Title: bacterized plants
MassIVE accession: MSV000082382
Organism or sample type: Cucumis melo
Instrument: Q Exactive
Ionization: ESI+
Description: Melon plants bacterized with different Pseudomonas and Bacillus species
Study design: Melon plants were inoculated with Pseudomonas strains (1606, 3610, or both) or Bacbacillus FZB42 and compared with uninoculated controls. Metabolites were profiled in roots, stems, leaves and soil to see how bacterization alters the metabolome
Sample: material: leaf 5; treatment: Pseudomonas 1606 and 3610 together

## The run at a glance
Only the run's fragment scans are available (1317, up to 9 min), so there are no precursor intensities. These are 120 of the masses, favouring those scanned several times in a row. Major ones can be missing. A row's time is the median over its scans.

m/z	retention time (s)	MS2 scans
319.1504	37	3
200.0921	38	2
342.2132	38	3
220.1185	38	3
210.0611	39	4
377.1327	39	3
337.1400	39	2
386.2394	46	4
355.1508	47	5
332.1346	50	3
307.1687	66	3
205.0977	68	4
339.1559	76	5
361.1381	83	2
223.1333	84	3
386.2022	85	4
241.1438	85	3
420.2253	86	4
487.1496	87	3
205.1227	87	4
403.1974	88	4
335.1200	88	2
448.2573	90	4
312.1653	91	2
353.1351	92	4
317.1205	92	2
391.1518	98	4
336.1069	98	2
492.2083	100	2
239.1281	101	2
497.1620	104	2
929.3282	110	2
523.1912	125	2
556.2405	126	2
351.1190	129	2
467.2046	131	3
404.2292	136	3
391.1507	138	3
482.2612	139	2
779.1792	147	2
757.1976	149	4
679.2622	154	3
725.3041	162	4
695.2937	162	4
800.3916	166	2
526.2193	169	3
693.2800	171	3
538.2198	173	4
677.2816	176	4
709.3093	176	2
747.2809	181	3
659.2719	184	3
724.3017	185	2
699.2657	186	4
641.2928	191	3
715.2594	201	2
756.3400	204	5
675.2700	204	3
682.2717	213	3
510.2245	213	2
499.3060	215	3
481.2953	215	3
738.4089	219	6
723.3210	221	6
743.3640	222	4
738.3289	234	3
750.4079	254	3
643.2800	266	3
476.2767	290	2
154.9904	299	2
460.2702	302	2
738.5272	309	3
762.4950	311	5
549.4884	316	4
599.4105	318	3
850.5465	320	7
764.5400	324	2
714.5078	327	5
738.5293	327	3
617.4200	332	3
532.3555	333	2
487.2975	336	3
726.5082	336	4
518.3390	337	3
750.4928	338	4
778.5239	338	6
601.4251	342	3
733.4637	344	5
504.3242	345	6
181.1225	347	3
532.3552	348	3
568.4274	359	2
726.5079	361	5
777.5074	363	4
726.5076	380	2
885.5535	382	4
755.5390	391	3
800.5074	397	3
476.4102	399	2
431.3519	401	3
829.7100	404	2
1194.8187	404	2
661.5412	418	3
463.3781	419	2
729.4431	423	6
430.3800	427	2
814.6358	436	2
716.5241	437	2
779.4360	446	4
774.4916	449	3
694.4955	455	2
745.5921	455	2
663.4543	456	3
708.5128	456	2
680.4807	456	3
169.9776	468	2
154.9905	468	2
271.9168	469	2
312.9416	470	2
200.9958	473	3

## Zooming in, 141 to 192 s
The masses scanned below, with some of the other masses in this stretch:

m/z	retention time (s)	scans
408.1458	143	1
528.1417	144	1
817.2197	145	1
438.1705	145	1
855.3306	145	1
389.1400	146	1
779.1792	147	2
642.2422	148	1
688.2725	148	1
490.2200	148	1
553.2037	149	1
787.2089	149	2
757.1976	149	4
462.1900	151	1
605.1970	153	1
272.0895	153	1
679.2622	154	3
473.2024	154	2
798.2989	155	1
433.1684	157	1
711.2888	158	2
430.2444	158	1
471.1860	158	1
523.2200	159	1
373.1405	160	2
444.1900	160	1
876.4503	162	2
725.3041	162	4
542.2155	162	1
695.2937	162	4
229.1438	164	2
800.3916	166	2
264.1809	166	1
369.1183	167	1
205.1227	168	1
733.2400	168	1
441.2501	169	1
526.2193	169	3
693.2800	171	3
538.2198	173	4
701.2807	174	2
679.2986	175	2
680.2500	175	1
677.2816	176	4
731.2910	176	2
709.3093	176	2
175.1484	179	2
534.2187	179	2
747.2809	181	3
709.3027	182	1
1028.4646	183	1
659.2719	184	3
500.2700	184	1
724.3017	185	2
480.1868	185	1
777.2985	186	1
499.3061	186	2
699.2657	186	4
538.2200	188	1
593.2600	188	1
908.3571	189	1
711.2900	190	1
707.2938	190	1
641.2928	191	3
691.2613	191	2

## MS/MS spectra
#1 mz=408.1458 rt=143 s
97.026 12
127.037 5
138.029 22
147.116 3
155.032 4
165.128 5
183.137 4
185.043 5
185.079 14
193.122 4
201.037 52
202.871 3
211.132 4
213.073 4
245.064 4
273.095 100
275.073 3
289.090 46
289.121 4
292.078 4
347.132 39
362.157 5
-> Ranked ion formulas (unconfirmed): C18H27NNaO6S+ 0.12.

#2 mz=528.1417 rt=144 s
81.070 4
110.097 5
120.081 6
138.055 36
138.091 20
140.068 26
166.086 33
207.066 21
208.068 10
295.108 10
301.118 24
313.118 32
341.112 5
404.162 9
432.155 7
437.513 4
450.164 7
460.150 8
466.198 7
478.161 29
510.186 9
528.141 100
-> Small ions: 138.055 C7H8NO2+, 120.081 C8H10N+, 110.097 C7H12N+, 81.070 C6H9+. Ranked ion formulas (unconfirmed): C23H27N3NaO8S+ 0.16.

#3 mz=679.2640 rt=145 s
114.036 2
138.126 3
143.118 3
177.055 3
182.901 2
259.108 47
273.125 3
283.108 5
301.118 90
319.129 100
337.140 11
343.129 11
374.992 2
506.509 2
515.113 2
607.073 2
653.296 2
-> Ranked ion formulas (unconfirmed): C37H40N2NaO9+ 0.32.

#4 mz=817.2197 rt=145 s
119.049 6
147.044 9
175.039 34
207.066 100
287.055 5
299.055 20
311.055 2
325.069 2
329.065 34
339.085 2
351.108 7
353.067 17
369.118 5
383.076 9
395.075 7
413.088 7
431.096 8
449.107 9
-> [M+H]+ of C38H40O20; a weak lead is 7-O-(6-sinapoylglucosyl)isoorientin, COc1cc(C=CC(=O)OCC2OC(Oc3cc4oc(-c5ccc(O)c(O)c5)cc(=O)c4c(O)c3C3OC(CO)C(O)C(O)C3O)C(O)C(O)C2O)cc(OC)c1O or something close to it. Class: Flavonoids.
Candidates for C38H40O20 [M+H]+, with the chance of each:
  7-O-(6-sinapoylglucosyl)isoorientin, COc1cc(C=CC(=O)OCC2OC(Oc3cc4oc(-c5ccc(O)c(O)c5)cc(=O)c4c(O)c3C3OC(CO)C(O)C(O)C3O)C(O)C(O)C2O)cc(OC)c1O 0.27
  something else 0.73
Peak formulas, by exact mass:
  119.049 C8H7O+
  147.044 C9H7O2+
  175.039 C10H7O3+
  207.066 C11H11O4+
  287.055 C15H11O6+
  299.055 C16H11O6+
  329.065 C17H13O7+
  351.108 C17H19O8+
  353.067 C19H13O7+
  369.118 C17H21O9+
  383.076 C20H15O8+
  413.088 C21H17O9+
  431.096 C21H19O10+
  449.107 C21H21O11+

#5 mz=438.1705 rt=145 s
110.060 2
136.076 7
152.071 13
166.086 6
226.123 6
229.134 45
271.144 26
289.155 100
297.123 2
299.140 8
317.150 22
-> Small ions: 152.071 C8H10NO2+, 136.076 C8H10NO+. Ranked ion formulas (unconfirmed): C20H28N3O6S+ 0.33.

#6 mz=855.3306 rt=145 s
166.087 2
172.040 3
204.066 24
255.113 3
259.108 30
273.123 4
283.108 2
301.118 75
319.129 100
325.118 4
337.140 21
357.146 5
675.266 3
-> Tentative composition C41H51N4O16+.
Peak formulas, by exact mass:
  204.066 C11H10NO3+
  259.108 C14H15N2O3+
  273.123 C15H17N2O3+
  301.118 C16H17N2O4+
  319.129 C16H19N2O5+
  325.118 C18H17N2O4+
  337.140 C16H21N2O6+

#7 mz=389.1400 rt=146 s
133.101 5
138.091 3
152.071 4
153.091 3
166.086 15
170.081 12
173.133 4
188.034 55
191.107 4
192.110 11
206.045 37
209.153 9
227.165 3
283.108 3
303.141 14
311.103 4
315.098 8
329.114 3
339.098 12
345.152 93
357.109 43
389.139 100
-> Small ions: 170.081 C8H12NO3+, 133.101 C10H13+.

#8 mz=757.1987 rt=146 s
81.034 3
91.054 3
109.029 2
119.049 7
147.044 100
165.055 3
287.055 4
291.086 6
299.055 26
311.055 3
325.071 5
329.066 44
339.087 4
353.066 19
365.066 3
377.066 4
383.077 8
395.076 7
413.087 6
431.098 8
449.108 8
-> Isoorientin 2''-[p-coumaroyl-(->6)-glucoside], O=C(C=Cc1ccc(O)cc1)OCC1OC(OC2C(c3c(O)cc4oc(-c5ccc(O)c(O)c5)cc(=O)c4c3O)OC(CO)C(O)C2O)C(O)C(O)C1O or a close isomer (C36H36O18, [M+H]+). Class: Flavonoids.
Candidates for C36H36O18 [M+H]+, with the chance of each:
  Isoorientin 2''-[p-coumaroyl-(->6)-glucoside], O=C(C=Cc1ccc(O)cc1)OCC1OC(OC2C(c3c(O)cc4oc(-c5ccc(O)c(O)c5)cc(=O)c4c3O)OC(CO)C(O)C2O)C(O)C(O)C1O 0.10
  O=C(C=Cc1ccc(O)cc1)OCC1OC(Oc2cc3oc(-c4ccc(O)c(O)c4)cc(=O)c3c(O)c2C2OC(CO)C(O)C(O)C2O)C(O)C(O)C1O (in silico) 0.07
  something else 0.83
Peak formulas, by exact mass:
  119.049 C8H7O+
  147.044 C9H7O2+
  291.086 C15H15O6+
  299.055 C16H11O6+
  325.071 C18H13O6+
  329.066 C17H13O7+
  353.066 C19H13O7+
  383.077 C20H15O8+
  395.076 C21H15O8+
  413.087 C21H17O9+
  431.098 C21H19O10+
  449.108 C21H21O11+

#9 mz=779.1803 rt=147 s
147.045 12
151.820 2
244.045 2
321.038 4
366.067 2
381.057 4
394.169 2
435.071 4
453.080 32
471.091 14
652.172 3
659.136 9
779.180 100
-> Comes out with scan 8, and together they fit one molecule, C36H36O18, as [M+H]+ there and [M+Na]+ here. Isoorientin 2''-[p-coumaroyl-(->6)-glucoside], O=C(C=Cc1ccc(O)cc1)OCC1OC(OC2C(c3c(O)cc4oc(-c5ccc(O)c(O)c5)cc(=O)c4c3O)OC(CO)C(O)C2O)C(O)C(O)C1O or a close isomer (C36H36O18, [M+Na]+). Class: Flavonoids.
Candidates for C36H36O18 [M+Na]+, with the chance of each:
  Isoorientin 2''-[p-coumaroyl-(->6)-glucoside], O=C(C=Cc1ccc(O)cc1)OCC1OC(OC2C(c3c(O)cc4oc(-c5ccc(O)c(O)c5)cc(=O)c4c3O)OC(CO)C(O)C2O)C(O)C(O)C1O 0.25
  something else 0.75
Peak formulas, by exact mass:
  147.045 C9H7O2+
  321.038 C16H10NaO6+
  453.080 C21H18NaO10+
  471.091 C21H20NaO11+
  659.136 C32H28NaO14+
  779.180 C36H36NaO18+ (precursor)

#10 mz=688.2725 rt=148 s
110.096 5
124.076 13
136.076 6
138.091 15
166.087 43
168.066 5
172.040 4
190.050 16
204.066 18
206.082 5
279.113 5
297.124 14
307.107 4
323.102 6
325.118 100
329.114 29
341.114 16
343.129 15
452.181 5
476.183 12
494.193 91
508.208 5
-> Ion C33H42N3O13+, likely [M+H]+ of C33H41N3O13; structure open.
Peak formulas, by exact mass:
  110.096 C7H12N+
  124.076 C7H10NO+
  136.076 C8H10NO+
  138.091 C8H12NO+
  166.087 C9H12NO2+
  168.066 C8H10NO3+
  190.050 C10H8NO3+
  204.066 C11H10NO3+
  206.082 C11H12NO3+
  279.113 C17H15N2O2+
  297.124 C17H17N2O3+
  323.102 C18H15N2O4+
  325.118 C18H17N2O4+
  329.114 C17H17N2O5+
  341.114 C18H17N2O5+
  343.129 C18H19N2O5+
  452.181 C24H26N3O6+
  476.183 C26H26N3O6+
  494.193 C26H28N3O7+
  508.208 C27H30N3O7+

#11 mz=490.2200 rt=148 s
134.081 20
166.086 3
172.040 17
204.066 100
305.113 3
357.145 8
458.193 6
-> Small ions: 134.081 C5H12NO3+. Ranked ion formulas (unconfirmed): C24H32N3O8+ 0.13.

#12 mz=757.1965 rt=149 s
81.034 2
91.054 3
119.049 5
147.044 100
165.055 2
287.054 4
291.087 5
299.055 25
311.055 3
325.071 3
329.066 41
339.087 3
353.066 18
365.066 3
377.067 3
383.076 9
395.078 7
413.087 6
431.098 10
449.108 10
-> Isoorientin 2''-[p-coumaroyl-(->6)-glucoside], O=C(C=Cc1ccc(O)cc1)OCC1OC(OC2C(c3c(O)cc4oc(-c5ccc(O)c(O)c5)cc(=O)c4c3O)OC(CO)C(O)C2O)C(O)C(O)C1O or a close isomer (C36H36O18, [M+H]+). Class: Flavonoids.
Candidates for C36H36O18 [M+H]+, with the chance of each:
  Isoorientin 2''-[p-coumaroyl-(->6)-glucoside], O=C(C=Cc1ccc(O)cc1)OCC1OC(OC2C(c3c(O)cc4oc(-c5ccc(O)c(O)c5)cc(=O)c4c3O)OC(CO)C(O)C2O)C(O)C(O)C1O 0.10
  O=C(C=Cc1ccc(O)cc1)OCC1OC(Oc2cc3oc(-c4ccc(O)c(O)c4)cc(=O)c3c(O)c2C2OC(CO)C(O)C(O)C2O)C(O)C(O)C1O (in silico) 0.07
  something else 0.83
Peak formulas, by exact mass:
  119.049 C8H7O+
  147.044 C9H7O2+
  291.087 C15H15O6+
  299.055 C16H11O6+
  329.066 C17H13O7+
  353.066 C19H13O7+
  383.076 C20H15O8+
  395.078 C21H15O8+
  413.087 C21H17O9+
  431.098 C21H19O10+
  449.108 C21H21O11+

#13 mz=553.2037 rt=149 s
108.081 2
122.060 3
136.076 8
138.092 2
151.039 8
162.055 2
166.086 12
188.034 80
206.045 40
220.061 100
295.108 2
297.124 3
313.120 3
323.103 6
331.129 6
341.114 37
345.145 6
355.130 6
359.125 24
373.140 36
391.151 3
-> Precursor loses C6H12O6 to 373.140. Ranked ion formulas (unconfirmed): C25H33N2O12+ 0.60. Under C25H33N2O12+: fragment formulas: 373.140 C19H21N2O6+, 359.125 C18H19N2O6+, 355.130 C19H19N2O5+, 345.145 C18H21N2O5+, 341.114 C18H17N2O5+, 331.129 C17H19N2O5+, 220.061 C11H10NO4+, 206.045 C10H8NO4+, 188.034 C10H6NO3+, 166.086 C9H12NO2+, 151.039 C8H7O3+, 136.076 C8H10NO+.

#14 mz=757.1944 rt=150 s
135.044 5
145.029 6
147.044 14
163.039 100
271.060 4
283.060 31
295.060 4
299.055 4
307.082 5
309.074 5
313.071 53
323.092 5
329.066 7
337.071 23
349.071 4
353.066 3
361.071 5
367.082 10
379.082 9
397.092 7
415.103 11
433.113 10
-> [M+H]+ of C36H36O18; a weak lead is O=C(C=Cc1ccc(O)c(O)c1)OCC1OC(OC2C(c3c(O)cc4oc(-c5ccc(O)cc5)cc(=O)c4c3O)OC(CO)C(O)C2O)C(O)C(O)C1O or something close to it. Class: Flavonoids.
Candidates for C36H36O18 [M+H]+, with the chance of each:
  O=C(C=Cc1ccc(O)c(O)c1)OCC1OC(OC2C(c3c(O)cc4oc(-c5ccc(O)cc5)cc(=O)c4c3O)OC(CO)C(O)C2O)C(O)C(O)C1O 0.23
  Isovitexin 7-O-(6'''-caffeoyl)-glucopyranoside, O=C(C=Cc1ccc(O)c(O)c1)OCC1OC(Oc2cc3oc(-c4ccc(O)cc4)cc(=O)c3c(O)c2C2OC(CO)C(O)C(O)C2O)C(O)C(O)C1O 0.08
  something else 0.69
Peak formulas, by exact mass:
  135.044 C8H7O2+
  145.029 C9H5O2+
  147.044 C9H7O2+
  163.039 C9H7O3+
  271.060 C15H11O5+
  283.060 C16H11O5+
  307.082 C15H15O7+
  313.071 C17H13O6+
  323.092 C19H15O5+
  329.066 C17H13O7+
  337.071 C19H13O6+
  349.071 C20H13O6+
  361.071 C21H13O6+
  367.082 C20H15O7+
  379.082 C21H15O7+
  397.092 C21H17O8+
  415.103 C21H19O9+
  433.113 C21H21O10+

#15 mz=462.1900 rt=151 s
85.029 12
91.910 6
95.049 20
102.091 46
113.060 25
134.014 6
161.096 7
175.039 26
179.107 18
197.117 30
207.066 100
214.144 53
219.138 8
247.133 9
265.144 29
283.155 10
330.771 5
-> Small ions: 113.060 C6H9O2+, 102.091 C5H12NO+, 95.049 C6H7O+, 85.029 C4H5O2+. Ranked ion formulas (unconfirmed): C20H33NO9P+ 0.36; C25H29NNaO6+ 0.09.

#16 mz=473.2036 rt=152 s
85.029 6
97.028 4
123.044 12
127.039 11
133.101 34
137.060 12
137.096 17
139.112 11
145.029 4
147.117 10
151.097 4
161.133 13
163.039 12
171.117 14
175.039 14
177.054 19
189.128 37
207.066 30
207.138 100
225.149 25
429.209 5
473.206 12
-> Ion C22H33O11+, likely [M+H]+ of C22H32O11; structure open.
Peak formulas, by exact mass:
  85.029 C4H5O2+
  97.028 C5H5O2+
  123.044 C7H7O2+
  127.039 C6H7O3+
  133.101 C10H13+
  137.060 C8H9O2+
  137.096 C9H13O+
  139.112 C9H15O+
  145.029 C9H5O2+
  147.117 C11H15+
  151.097 C6H15O4+
  161.133 C12H17+
  163.039 C9H7O3+
  171.117 C13H15+
  175.039 C10H7O3+
  177.054 C10H9O3+
  189.128 C13H17O+
  207.066 C11H11O4+
  207.138 C13H19O2+
  225.149 C13H21O3+
  473.206 C22H33O11+ (precursor)

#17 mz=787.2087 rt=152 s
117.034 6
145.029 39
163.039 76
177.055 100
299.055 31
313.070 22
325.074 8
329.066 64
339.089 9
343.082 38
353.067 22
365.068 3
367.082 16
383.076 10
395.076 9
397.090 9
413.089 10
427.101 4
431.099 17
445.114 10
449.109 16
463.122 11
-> Ion C37H39O19+, likely [M+H]+ of C37H38O19; structure open. Class: Flavonoids.
Candidates for C37H38O19 [M+H]+, with the chance of each:
  COc1cc(C=CC(=O)OCC2OC(OC3C(c4c(O)cc5oc(-c6ccc(O)c(O)c6)cc(=O)c5c4O)OC(CO)C(O)C3O)C(O)C(O)C2O)ccc1O 0.16
  7-O-(6-feruoylglucosyl)isoorientin, COc1cc(C=CC(=O)OCC2OC(Oc3cc4oc(-c5ccc(O)c(O)c5)cc(=O)c4c(O)c3C3OC(CO)C(O)C(O)C3O)C(O)C(O)C2O)ccc1O 0.08
  something else 0.76
Peak formulas, by exact mass:
  117.034 C8H5O+
  145.029 C9H5O2+
  163.039 C9H7O3+
  177.055 C10H9O3+
  299.055 C16H11O6+
  329.066 C17H13O7+
  343.082 C18H15O7+
  353.067 C19H13O7+
  367.082 C20H15O7+
  383.076 C20H15O8+
  395.076 C21H15O8+
  431.099 C21H19O10+
  445.114 C22H21O10+
  449.109 C21H21O11+
  463.122 C22H23O11+

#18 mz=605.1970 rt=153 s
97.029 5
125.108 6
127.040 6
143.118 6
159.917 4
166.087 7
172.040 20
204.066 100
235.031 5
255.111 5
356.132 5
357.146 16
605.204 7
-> Small ions: 166.087 C9H12NO2+, 143.118 C7H15N2O+, 127.040 C6H7O3+, 125.108 C7H13N2+. Ranked ion formulas (unconfirmed): C26H34N2NaO13+ 0.13.

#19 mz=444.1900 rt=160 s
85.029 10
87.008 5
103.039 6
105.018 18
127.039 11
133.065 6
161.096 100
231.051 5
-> Small ions: 127.039 C6H7O3+, 105.018 C3H5O4+, 103.039 C4H7O3+, 85.029 C4H5O2+. Ranked ion formulas (unconfirmed): C24H27N3NaO4+ 0.09.

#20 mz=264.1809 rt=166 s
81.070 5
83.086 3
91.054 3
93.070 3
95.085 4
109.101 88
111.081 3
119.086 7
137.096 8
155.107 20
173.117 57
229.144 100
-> Tentatively the lipid MG 9:1;O (C12H22O5, [M+NH4]+).
Peak formulas, by exact mass:
  81.070 C6H9+
  95.085 C7H11+
  109.101 C8H13+
  119.086 C9H11+
  137.096 C9H13O+
  155.107 C9H15O2+
  173.117 C9H17O3+ loss of C3H9NO2
  229.144 C12H21O4+ loss of H2O + NH3

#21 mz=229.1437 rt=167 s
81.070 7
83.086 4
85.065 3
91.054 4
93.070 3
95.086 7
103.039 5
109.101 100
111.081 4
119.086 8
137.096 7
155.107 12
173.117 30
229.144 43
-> Elutes with scan 20, and the two masses fit one molecule, C12H22O5, as [M+NH4]+ there and [M+H-H2O]+ here. That would make the ion C12H21O4+.
Peak formulas, by exact mass:
  81.070 C6H9+
  83.086 C6H11+
  95.086 C7H11+
  103.039 C4H7O3+
  109.101 C8H13+
  111.081 C7H11O+
  119.086 C9H11+
  137.096 C9H13O+ loss of C3H8O3
  155.107 C9H15O2+ loss of C3H6O2
  173.117 C9H17O3+ loss of C3H4O
  229.144 C12H21O4+ (precursor)

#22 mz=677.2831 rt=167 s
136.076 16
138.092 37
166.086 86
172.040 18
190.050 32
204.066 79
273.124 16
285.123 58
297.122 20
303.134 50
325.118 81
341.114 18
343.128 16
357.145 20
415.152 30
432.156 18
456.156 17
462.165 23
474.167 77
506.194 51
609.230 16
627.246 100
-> Ion C35H41N4O10+, likely [M+H]+ of C35H40N4O10; structure open. Class: Tetrapyrroles and derivatives.
Peak formulas, by exact mass:
  136.076 C8H10NO+
  138.092 C8H12NO+
  166.086 C9H12NO2+
  172.040 C10H6NO2+
  190.050 C10H8NO3+
  204.066 C11H10NO3+
  273.124 C15H17N2O3+
  285.123 C16H17N2O3+
  303.134 C16H19N2O4+
  325.118 C18H17N2O4+
  341.114 C18H17N2O5+
  343.128 C18H19N2O5+
  357.145 C19H21N2O5+
  415.152 C24H21N3O4+•
  432.156 C24H22N3O5+
  456.156 C26H22N3O5+
  462.165 C25H24N3O6+
  474.167 C26H24N3O6+
  627.246 C34H35N4O8+

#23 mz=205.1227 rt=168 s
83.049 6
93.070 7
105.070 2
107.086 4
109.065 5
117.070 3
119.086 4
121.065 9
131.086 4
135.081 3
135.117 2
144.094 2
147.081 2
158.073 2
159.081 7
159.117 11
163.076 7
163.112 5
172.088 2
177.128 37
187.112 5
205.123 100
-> Ion formula C13H17O2+; adduct and structure open.
Peak formulas, by exact mass:
  83.049 C5H7O+
  93.070 C7H9+
  105.070 C8H9+
  107.086 C8H11+ loss of C5H6O2
  109.065 C7H9O+ loss of C6H8O
  117.070 C9H9+ loss of C4H8O2
  119.086 C9H11+ loss of C4H6O2
  121.065 C8H9O+ loss of C5H8O
  131.086 C10H11+ loss of C3H6O2
  135.081 C9H11O+ loss of C4H6O
  135.117 C10H15+ loss of C3H2O2
  147.081 C10H11O+ loss of C3H6O
  159.081 C11H11O+ loss of C2H6O
  159.117 C12H15+ loss of CH2O2
  163.076 C10H11O2+ loss of C3H6
  163.112 C11H15O+ loss of C2H2O
  177.128 C12H17O+ loss of CO
  187.112 C13H15O+ loss of H2O
  205.123 C13H17O2+ (precursor)

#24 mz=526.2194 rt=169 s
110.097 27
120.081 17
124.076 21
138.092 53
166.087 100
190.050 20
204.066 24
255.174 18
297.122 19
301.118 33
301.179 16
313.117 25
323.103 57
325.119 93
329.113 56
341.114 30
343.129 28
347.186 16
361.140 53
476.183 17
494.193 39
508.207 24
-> Ion C27H32N3O8+, likely [M+H]+ of C27H31N3O8; structure open. Class: Tetrapyrroles and derivatives.
Peak formulas, by exact mass:
  110.097 C7H12N+
  120.081 C8H10N+
  124.076 C7H10NO+
  138.092 C8H12NO+
  166.087 C9H12NO2+
  190.050 C10H8NO3+
  204.066 C11H10NO3+
  255.174 C16H21N3+•
  301.118 C16H17N2O4+
  301.179 C17H23N3O2+•
  323.103 C18H15N2O4+
  325.119 C18H17N2O4+
  329.113 C17H17N2O5+
  341.114 C18H17N2O5+
  343.129 C18H19N2O5+
  347.186 C20H27O5+
  361.140 C18H21N2O6+
  476.183 C26H26N3O6+
  494.193 C26H28N3O7+ loss of CH4O
  508.207 C27H30N3O7+ loss of H2O

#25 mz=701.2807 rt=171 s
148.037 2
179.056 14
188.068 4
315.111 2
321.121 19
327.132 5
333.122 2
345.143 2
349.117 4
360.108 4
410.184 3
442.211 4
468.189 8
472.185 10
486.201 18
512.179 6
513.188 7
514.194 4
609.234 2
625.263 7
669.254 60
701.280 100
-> Ion C35H42N4NaO10+, likely [M+Na]+ of C35H42N4O10; structure open. Class: Tetrapyrroles and derivatives.
Candidates for C35H42N4O10 [M+Na]+, with the chance of each:
  Hv-NCC-1, COC(=O)C1C(=O)c2c([nH]c(Cc3[nH]c(C=O)c(C)c3CCO)c2C)C1c1[nH]c(CC2NC(=O)C(C(O)CO)=C2C)c(C)c1CCC(=O)O 0.40
  something else 0.60
Peak formulas, by exact mass:
  179.056 C6H11O6+
  188.068 C9H11NNaO2+
  321.121 C17H18N2NaO3+
  327.132 C16H20N2NaO4+
  333.122 C18H18N2NaO3+
  349.117 C18H18N2NaO4+
  360.108 C18H18NO7+
  410.184 C24H25N3NaO2+
  442.211 C25H29N3NaO3+
  468.189 C26H27N3NaO4+
  472.185 C25H27N3NaO5+
  486.201 C26H29N3NaO5+
  512.179 C27H27N3NaO6+
  514.194 C27H29N3NaO6+
  625.263 C33H38N4NaO7+ loss of C2H4O3
  669.254 C34H38N4NaO9+ loss of CH4O
  701.280 C35H42N4NaO10+ (precursor)

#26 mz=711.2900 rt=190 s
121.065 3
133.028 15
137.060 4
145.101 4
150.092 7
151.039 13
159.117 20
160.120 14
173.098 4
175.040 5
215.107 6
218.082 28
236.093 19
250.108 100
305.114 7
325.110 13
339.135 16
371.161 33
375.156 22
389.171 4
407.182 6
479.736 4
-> Small ions: 159.117 C12H15+, 150.092 C9H12NO+.

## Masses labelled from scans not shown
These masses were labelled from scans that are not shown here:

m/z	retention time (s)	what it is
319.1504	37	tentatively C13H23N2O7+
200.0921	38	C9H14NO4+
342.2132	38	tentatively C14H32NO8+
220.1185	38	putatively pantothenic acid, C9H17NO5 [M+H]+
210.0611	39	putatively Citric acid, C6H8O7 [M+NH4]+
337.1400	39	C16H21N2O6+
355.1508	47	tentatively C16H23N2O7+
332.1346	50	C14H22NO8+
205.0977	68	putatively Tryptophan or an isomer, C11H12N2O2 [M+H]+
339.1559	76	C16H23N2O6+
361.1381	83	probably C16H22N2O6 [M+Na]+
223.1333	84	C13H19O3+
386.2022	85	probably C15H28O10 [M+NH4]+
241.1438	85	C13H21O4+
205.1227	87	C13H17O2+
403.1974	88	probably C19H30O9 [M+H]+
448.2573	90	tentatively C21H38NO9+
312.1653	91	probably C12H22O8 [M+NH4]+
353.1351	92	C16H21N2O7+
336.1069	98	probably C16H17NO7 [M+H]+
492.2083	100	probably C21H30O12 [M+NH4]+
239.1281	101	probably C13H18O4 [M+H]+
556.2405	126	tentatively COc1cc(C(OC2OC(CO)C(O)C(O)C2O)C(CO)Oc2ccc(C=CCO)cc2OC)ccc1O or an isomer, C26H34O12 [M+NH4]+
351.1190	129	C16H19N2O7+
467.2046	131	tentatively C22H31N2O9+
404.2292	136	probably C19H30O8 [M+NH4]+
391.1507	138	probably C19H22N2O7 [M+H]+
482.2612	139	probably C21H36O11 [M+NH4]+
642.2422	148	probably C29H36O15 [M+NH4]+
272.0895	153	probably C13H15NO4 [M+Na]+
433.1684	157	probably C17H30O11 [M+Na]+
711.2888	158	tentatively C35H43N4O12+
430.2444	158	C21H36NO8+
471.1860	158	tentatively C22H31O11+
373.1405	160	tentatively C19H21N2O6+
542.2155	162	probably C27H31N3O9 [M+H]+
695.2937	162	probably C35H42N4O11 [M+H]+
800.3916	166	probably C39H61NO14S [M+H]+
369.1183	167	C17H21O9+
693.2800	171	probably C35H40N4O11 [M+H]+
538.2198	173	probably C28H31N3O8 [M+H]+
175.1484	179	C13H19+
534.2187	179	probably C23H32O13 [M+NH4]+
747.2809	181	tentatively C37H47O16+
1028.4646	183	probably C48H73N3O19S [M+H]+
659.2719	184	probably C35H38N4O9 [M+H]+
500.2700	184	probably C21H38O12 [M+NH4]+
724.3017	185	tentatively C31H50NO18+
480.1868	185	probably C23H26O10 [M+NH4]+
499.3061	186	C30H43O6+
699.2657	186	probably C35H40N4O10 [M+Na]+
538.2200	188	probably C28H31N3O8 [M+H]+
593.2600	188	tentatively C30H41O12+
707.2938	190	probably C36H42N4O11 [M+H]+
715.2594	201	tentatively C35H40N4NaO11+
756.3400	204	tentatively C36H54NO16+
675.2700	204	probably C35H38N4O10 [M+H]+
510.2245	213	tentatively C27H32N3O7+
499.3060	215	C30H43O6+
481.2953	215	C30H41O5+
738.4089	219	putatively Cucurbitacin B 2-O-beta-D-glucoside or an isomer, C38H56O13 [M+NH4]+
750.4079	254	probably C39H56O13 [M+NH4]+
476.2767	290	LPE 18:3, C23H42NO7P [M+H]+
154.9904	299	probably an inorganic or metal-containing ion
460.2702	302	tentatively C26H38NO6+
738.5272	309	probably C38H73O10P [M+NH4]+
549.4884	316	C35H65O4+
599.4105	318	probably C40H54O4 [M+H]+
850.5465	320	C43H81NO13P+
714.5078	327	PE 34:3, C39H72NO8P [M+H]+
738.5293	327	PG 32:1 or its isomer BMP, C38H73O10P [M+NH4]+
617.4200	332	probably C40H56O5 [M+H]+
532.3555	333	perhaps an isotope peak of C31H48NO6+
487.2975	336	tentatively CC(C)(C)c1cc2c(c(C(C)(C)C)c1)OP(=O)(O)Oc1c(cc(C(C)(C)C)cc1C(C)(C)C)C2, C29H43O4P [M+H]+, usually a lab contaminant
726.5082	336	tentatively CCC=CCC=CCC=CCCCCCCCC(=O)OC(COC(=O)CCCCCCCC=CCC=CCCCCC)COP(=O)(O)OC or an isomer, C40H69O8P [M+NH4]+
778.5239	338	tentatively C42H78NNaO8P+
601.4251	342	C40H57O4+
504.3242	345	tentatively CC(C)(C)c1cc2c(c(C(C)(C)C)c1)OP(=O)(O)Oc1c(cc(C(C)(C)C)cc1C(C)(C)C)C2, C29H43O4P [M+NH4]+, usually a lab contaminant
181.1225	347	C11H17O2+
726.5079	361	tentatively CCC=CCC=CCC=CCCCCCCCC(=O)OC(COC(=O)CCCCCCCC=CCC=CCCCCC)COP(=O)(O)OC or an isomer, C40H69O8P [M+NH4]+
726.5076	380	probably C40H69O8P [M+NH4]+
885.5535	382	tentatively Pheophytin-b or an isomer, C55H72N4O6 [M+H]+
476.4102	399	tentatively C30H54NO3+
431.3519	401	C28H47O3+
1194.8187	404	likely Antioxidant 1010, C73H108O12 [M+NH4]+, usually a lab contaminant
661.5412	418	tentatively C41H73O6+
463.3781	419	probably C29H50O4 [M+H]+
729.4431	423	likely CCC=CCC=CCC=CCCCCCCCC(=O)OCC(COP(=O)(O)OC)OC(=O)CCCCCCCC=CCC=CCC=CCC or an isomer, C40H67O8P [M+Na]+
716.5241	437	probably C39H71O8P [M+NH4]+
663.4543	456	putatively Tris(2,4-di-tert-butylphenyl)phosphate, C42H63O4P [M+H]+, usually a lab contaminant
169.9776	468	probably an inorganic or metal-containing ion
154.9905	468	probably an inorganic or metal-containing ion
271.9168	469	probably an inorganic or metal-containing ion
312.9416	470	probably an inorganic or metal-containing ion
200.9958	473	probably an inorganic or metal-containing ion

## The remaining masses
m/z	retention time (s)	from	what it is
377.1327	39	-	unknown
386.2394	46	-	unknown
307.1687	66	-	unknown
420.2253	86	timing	probably [M+NH4]+ of the molecule that gives 403.1974 (C19H30O9)
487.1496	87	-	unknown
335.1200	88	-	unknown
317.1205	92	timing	probably [M+Na]+ of the molecule that gives 312.1653 (C12H22O8)
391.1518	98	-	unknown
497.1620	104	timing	probably [M+Na]+ of the molecule that gives 492.2083 (C21H30O12)
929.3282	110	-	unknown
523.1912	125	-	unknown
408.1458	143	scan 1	unknown
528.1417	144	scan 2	unknown
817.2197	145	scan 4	tentatively 7-O-(6-sinapoylglucosyl)isoorientin or an isomer, C38H40O20 [M+H]+
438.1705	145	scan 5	unknown
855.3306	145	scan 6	tentatively C41H51N4O16+
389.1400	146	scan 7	unknown
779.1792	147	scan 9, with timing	probably [M+Na]+ of the molecule that gives 757.1976 (C36H36O18)
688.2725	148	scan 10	probably C33H41N3O13 [M+H]+
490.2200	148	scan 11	unknown
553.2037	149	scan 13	unknown
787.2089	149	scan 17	probably C37H38O19 [M+H]+
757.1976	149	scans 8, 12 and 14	Isoorientin 2''-[p-coumaroyl-(->6)-glucoside] or an isomer, C36H36O18 [M+H]+
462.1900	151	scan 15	unknown
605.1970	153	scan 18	unknown
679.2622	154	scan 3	unknown
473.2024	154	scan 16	probably C22H32O11 [M+H]+
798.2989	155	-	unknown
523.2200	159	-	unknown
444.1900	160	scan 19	unknown
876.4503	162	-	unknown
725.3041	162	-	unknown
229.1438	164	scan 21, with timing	probably [M+H-H2O]+ of the molecule that gives 264.1809 (tentatively MG 9:1;O)
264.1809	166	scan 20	tentatively MG 9:1;O, C12H22O5 [M+NH4]+
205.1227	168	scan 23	C13H17O2+
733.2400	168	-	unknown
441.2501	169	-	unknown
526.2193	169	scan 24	probably C27H31N3O8 [M+H]+
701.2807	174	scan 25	probably C35H42N4O10 [M+Na]+
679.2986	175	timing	probably [M+H]+ of the molecule that gives 701.2807 (C35H42N4O10)
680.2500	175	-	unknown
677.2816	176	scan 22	probably C35H40N4O10 [M+H]+
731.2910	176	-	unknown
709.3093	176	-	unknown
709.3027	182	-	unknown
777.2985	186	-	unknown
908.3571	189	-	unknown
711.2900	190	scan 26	unknown
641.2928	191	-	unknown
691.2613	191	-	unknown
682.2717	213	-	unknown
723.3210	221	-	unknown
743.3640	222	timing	probably [M+Na]+ of the molecule that gives 738.4089 (putatively Cucurbitacin B 2-O-beta-D-glucoside or an isomer)
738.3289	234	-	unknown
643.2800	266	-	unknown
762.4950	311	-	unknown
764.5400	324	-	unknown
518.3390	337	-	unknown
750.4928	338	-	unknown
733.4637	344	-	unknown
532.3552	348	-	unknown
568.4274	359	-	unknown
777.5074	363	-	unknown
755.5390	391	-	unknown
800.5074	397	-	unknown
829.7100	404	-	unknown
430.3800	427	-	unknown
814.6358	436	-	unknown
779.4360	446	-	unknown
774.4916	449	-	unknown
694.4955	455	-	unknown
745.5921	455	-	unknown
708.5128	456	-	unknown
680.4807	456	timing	probably [M+NH4]+ of the molecule that gives 663.4543 (putatively Tris(2,4-di-tert-butylphenyl)phosphate), usually a lab contaminant

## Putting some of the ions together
- At 88 s, 2 masses probably come from one molecule, C19H30O9: 403.1974 [M+H]+ and 420.2253 [M+NH4]+.
- At 91 s, 2 masses probably come from one molecule, C12H22O8: 312.1653 [M+NH4]+ and 317.1205 [M+Na]+.
- At 100 s, 2 masses probably come from one molecule, C21H30O12: 492.2083 [M+NH4]+ and 497.1620 [M+Na]+.
- At 149 s, 2 masses probably come from one molecule, Isoorientin 2''-[p-coumaroyl-(->6)-glucoside] or an isomer (C36H36O18): 757.1976 [M+H]+ and 779.1792 [M+Na]+.
- At 166 s, 2 masses probably come from one molecule, tentatively MG 9:1;O (C12H22O5): 264.1809 [M+NH4]+ and 229.1438 [M+H-H2O]+.
- At 174 s, 2 masses probably come from one molecule, C35H42N4O10: 701.2807 [M+Na]+ and 679.2986 [M+H]+.
- At 219 s, 2 masses probably come from one molecule, putatively Cucurbitacin B 2-O-beta-D-glucoside or an isomer (C38H56O13): 738.4089 [M+NH4]+ and 743.3640 [M+Na]+.
- At 456 s, 2 masses probably come from one molecule, putatively Tris(2,4-di-tert-butylphenyl)phosphate (C42H63O4P), usually a lab contaminant: 663.4543 [M+H]+ and 680.4807 [M+NH4]+.